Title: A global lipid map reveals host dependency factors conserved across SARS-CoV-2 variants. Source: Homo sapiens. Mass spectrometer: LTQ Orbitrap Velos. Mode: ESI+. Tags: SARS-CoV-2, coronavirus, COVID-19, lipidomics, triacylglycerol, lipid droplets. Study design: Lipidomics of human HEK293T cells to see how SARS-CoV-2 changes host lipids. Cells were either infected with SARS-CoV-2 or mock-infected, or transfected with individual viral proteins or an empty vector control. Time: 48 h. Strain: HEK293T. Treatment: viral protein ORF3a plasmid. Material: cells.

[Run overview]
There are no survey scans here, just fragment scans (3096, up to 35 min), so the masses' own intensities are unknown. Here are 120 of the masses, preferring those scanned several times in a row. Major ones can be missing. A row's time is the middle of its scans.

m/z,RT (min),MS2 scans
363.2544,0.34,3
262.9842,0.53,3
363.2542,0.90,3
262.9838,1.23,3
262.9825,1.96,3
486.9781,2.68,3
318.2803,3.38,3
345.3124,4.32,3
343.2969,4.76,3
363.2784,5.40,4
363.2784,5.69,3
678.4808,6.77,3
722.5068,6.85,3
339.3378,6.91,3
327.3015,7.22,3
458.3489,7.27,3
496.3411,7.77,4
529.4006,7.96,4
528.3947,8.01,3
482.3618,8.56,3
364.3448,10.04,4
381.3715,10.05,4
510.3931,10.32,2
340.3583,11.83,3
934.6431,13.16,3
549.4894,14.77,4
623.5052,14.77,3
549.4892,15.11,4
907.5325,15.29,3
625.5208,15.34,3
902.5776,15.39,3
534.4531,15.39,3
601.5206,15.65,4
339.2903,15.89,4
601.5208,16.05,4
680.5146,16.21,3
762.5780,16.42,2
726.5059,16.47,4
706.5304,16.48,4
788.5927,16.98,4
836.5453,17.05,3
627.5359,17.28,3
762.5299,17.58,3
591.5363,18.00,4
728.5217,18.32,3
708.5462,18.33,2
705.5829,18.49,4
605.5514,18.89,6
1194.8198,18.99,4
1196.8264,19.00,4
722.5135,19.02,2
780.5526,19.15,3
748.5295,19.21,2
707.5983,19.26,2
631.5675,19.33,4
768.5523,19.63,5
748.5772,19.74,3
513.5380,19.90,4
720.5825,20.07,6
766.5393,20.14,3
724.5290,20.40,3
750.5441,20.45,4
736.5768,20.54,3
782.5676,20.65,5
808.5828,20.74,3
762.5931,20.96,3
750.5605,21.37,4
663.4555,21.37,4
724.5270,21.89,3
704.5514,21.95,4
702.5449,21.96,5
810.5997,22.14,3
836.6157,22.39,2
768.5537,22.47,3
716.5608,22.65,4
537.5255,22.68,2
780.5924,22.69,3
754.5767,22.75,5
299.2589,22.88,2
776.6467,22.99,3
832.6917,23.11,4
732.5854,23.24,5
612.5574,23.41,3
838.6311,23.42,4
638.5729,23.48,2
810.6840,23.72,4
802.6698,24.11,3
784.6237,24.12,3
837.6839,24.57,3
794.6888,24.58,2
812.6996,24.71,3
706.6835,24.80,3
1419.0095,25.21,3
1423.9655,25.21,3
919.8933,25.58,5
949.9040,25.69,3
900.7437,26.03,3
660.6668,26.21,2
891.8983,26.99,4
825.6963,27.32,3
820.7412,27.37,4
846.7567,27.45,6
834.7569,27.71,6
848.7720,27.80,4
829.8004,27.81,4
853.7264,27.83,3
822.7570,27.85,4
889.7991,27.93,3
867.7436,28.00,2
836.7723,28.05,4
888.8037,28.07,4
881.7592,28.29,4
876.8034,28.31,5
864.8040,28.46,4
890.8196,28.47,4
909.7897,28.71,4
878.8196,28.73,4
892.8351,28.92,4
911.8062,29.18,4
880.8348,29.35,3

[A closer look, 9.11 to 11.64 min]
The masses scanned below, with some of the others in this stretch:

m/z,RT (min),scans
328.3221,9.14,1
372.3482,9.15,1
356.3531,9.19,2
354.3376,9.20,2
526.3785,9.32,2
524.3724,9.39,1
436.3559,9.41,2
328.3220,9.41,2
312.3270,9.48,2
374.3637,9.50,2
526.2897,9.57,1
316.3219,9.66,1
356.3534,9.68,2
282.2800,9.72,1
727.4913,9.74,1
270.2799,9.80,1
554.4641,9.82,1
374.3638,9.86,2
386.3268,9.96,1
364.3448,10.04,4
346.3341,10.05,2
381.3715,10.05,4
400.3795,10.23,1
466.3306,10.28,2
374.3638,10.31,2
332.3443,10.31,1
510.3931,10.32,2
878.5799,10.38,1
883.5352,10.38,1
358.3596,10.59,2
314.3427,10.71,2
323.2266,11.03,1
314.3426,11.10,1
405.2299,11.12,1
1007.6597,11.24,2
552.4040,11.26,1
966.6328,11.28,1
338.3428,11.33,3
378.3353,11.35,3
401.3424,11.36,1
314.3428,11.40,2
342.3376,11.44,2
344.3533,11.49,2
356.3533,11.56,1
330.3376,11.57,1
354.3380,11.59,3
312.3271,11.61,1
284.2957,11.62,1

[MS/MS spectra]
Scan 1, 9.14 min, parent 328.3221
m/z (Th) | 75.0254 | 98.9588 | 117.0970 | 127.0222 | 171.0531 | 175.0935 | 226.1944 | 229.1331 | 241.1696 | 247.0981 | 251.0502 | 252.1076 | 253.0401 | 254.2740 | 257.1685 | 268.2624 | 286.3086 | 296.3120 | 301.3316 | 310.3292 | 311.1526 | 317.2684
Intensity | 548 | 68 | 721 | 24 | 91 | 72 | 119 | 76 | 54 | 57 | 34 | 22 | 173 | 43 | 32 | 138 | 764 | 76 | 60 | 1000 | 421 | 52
Ion formula probably C20H42NO2+. Much of the strong signal is not assigned to this ion.

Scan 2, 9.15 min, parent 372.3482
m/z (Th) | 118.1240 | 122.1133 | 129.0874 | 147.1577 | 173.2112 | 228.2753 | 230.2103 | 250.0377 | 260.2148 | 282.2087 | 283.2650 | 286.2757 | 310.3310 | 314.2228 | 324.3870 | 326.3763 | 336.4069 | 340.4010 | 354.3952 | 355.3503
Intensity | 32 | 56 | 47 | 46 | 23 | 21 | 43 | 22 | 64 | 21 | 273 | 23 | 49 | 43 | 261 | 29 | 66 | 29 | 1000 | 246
Ion formula probably C22H46NO3+. Much of the strong signal is not assigned to this ion.

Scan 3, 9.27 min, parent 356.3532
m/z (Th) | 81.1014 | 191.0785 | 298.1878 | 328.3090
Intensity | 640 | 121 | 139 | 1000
Composition C22H46NO2+; not identified further.

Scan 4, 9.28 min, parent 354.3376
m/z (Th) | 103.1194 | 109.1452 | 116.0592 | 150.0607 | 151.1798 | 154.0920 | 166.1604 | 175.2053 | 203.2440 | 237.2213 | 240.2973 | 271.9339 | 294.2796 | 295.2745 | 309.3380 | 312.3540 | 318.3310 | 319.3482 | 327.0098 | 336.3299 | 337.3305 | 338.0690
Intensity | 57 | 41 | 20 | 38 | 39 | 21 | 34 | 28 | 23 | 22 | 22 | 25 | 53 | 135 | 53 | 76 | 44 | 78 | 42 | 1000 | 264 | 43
Ion formula probably C22H44NO2+.

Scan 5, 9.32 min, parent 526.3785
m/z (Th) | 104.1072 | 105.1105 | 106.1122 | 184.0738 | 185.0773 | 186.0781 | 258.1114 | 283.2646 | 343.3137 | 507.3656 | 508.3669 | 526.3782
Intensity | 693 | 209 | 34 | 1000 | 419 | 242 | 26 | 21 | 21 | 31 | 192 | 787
Composition C26H55NO7P+; not identified further. (p = 0.96) Class: Glycerophospholipids. What was isolated is the M+2 isotope of that ion.

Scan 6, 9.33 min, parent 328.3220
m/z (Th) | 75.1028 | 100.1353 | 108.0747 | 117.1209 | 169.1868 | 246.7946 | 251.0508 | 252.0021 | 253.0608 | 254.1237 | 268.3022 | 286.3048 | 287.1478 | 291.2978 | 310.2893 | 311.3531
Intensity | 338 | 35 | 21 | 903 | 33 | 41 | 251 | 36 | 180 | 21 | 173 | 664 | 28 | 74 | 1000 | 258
Composition C20H42NO2+; not identified further. Much of the strong signal is not assigned to this ion.

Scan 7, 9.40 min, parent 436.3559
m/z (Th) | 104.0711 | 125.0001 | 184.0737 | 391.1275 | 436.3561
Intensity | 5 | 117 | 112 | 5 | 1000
Ion formula probably C23H51NO4P+. (p = 0.89).
Chance of each structure:
0.08 2-[hydroxy(octadecoxy)phosphoryl]oxyethyl-trimethylazanium, CCCCCCCCCCCCCCCCCCOP(=O)([O-])OCC[N+](C)(C)C as [M+H]+
0.03 CCCCCCCCCCCCCCCCC(C)OP(=O)(O)OCC[N+](C)(C)C as [M]+
0.89 not listed

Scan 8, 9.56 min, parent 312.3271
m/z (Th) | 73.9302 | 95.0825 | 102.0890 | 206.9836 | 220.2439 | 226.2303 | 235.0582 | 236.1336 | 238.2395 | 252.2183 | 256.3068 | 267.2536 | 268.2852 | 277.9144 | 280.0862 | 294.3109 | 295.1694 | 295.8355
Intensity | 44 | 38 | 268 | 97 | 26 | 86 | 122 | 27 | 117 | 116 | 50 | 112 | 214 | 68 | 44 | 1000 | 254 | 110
Ion formula probably C20H42NO+. A better scan would help confirm this. Much of the strong signal is not assigned to this ion.

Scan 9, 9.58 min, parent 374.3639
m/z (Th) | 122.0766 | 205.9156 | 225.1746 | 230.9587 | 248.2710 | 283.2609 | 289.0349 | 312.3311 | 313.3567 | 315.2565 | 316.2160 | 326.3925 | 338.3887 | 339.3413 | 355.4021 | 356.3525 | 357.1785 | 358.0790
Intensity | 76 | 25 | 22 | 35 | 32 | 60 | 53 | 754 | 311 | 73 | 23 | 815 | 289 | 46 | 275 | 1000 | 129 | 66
Neutral losses: H2O to 356.3525. Composition C22H48NO3+; not identified further. Much of the strong signal is not assigned to this ion.

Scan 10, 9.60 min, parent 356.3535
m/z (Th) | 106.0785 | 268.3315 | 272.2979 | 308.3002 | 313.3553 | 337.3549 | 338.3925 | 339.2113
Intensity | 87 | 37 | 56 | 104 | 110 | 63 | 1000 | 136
Ion formula probably C22H46NO2+. Much of the strong signal is not assigned to this ion.

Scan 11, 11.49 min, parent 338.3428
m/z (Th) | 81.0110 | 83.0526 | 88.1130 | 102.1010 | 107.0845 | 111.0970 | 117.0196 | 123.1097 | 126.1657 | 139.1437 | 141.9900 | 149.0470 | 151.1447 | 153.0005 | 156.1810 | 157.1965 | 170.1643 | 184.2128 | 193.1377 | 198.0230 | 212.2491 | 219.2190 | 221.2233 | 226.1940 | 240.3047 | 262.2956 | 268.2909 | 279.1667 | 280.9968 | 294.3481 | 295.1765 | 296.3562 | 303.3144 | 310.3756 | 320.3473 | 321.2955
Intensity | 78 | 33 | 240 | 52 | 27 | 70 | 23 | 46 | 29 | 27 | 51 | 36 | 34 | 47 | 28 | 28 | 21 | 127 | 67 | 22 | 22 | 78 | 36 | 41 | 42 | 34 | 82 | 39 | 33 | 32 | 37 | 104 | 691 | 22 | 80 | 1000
Ion formula probably C22H44NO+. A better scan would help confirm this. Much of the strong signal is not assigned to this ion.

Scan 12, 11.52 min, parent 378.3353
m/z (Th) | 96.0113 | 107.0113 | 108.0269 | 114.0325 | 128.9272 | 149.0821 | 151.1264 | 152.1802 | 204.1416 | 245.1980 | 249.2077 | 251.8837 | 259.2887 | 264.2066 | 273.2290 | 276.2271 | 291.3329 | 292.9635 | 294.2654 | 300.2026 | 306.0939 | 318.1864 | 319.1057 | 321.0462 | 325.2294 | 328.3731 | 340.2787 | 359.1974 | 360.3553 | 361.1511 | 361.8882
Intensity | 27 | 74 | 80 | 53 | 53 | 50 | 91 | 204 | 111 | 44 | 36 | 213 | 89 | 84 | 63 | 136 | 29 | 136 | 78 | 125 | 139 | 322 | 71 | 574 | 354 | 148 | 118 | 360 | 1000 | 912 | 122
Composition C22H45NNaO2+; not identified further. This ion alone may not settle the call. Much of the strong signal is not assigned to this ion.

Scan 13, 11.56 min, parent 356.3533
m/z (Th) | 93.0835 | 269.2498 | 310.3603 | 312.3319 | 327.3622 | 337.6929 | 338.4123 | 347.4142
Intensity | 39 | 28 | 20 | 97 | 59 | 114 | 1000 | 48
Ion formula probably C22H46NO2+. Much of the strong signal is not assigned to this ion.

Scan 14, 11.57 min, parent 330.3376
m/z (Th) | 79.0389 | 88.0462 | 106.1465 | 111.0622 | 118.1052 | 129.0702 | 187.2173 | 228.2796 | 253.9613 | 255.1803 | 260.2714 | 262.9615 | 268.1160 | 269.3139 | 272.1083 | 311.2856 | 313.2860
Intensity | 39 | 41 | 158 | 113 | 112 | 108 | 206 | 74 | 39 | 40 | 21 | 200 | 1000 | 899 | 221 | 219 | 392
Ion formula probably C20H44NO2+. Much of the strong signal is not assigned to this ion.

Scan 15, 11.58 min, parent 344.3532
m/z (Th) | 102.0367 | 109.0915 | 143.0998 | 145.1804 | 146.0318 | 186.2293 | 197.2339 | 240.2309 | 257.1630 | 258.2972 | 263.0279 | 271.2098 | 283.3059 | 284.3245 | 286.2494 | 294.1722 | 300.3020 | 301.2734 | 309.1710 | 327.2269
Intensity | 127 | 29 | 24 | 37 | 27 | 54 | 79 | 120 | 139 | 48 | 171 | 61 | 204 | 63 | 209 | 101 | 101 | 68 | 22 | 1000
Ion formula probably C21H46NO2+. Much of the strong signal is not assigned to this ion.

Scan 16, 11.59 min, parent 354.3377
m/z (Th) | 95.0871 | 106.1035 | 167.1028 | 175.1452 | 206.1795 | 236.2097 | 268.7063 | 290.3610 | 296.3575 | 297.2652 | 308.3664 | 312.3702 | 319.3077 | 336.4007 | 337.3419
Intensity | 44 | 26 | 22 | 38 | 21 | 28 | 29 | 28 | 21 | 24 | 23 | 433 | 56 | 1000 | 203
Ion formula probably C22H44NO2+. A better scan would help confirm this. Much of the strong signal is not assigned to this ion.

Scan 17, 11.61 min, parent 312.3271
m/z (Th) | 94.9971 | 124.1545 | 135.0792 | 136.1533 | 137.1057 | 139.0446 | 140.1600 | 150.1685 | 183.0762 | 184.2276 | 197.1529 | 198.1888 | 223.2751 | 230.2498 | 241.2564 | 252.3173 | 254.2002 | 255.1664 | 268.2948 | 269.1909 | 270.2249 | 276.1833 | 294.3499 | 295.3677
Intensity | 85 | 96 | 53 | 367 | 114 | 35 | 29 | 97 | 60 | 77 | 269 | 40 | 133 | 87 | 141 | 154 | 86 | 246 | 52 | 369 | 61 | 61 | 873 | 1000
Ion formula probably C20H42NO+. A better scan would help confirm this. Much of the strong signal is not assigned to this ion.

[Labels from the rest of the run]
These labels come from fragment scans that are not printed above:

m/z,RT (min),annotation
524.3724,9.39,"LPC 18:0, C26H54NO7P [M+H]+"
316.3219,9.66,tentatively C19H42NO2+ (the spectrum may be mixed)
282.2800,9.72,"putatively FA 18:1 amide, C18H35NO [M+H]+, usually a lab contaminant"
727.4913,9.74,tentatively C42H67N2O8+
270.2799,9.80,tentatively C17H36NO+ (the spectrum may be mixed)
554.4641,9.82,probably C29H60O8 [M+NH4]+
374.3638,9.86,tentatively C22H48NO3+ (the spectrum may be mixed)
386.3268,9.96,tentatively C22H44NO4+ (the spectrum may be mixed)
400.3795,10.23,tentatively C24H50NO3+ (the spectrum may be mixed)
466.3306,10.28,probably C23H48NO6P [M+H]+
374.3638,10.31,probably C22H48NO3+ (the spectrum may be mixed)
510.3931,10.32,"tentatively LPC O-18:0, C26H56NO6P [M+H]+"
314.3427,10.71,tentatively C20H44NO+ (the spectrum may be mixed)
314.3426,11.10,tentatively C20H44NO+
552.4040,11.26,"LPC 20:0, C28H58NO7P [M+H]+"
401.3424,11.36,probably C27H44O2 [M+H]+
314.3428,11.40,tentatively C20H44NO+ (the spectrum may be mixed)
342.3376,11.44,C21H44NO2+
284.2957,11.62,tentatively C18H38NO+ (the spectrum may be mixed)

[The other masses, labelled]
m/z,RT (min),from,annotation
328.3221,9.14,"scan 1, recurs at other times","tentatively C20H42NO2+ (the spectrum may be mixed) (perhaps background, or a peak's tail)"
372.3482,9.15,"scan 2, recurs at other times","tentatively C22H46NO3+ (the spectrum may be mixed) (perhaps background, or a peak's tail)"
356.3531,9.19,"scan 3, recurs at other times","probably C22H46NO2+ (perhaps background, or a peak's tail)"
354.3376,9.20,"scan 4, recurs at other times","tentatively C22H44NO2+ (perhaps background, or a peak's tail)"
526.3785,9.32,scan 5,perhaps an isotope peak of C26H55NO7P+
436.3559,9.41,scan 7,tentatively C23H51NO4P+
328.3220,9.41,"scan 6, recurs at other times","probably C20H42NO2+ (the spectrum may be mixed) (perhaps background, or a peak's tail)"
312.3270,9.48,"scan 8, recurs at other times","tentatively C20H42NO+ (the spectrum may be mixed) (perhaps background, or a peak's tail)"
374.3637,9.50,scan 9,probably C22H48NO3+ (the spectrum may be mixed)
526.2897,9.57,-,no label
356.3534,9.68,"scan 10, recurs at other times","tentatively C22H46NO2+ (the spectrum may be mixed) (perhaps background, or a peak's tail)"
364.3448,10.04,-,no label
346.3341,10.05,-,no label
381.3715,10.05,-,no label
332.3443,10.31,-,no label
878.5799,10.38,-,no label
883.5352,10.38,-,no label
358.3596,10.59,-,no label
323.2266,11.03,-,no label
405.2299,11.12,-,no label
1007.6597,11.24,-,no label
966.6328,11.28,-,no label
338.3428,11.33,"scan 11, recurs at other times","tentatively C22H44NO+ (the spectrum may be mixed) (perhaps background, or a peak's tail)"
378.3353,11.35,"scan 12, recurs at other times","probably C22H45NNaO2+ (the spectrum may be mixed) (perhaps background, or a peak's tail)"
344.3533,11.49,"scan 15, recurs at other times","tentatively C21H46NO2+ (the spectrum may be mixed) (perhaps background, or a peak's tail)"
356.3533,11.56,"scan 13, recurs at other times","tentatively C22H46NO2+ (the spectrum may be mixed) (perhaps background, or a peak's tail)"
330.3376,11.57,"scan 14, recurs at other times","tentatively C20H44NO2+ (the spectrum may be mixed) (perhaps background, or a peak's tail)"
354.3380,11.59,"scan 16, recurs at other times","tentatively C22H44NO2+ (the spectrum may be mixed) (perhaps background, or a peak's tail)"
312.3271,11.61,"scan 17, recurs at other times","tentatively C20H42NO+ (the spectrum may be mixed) (perhaps background, or a peak's tail)"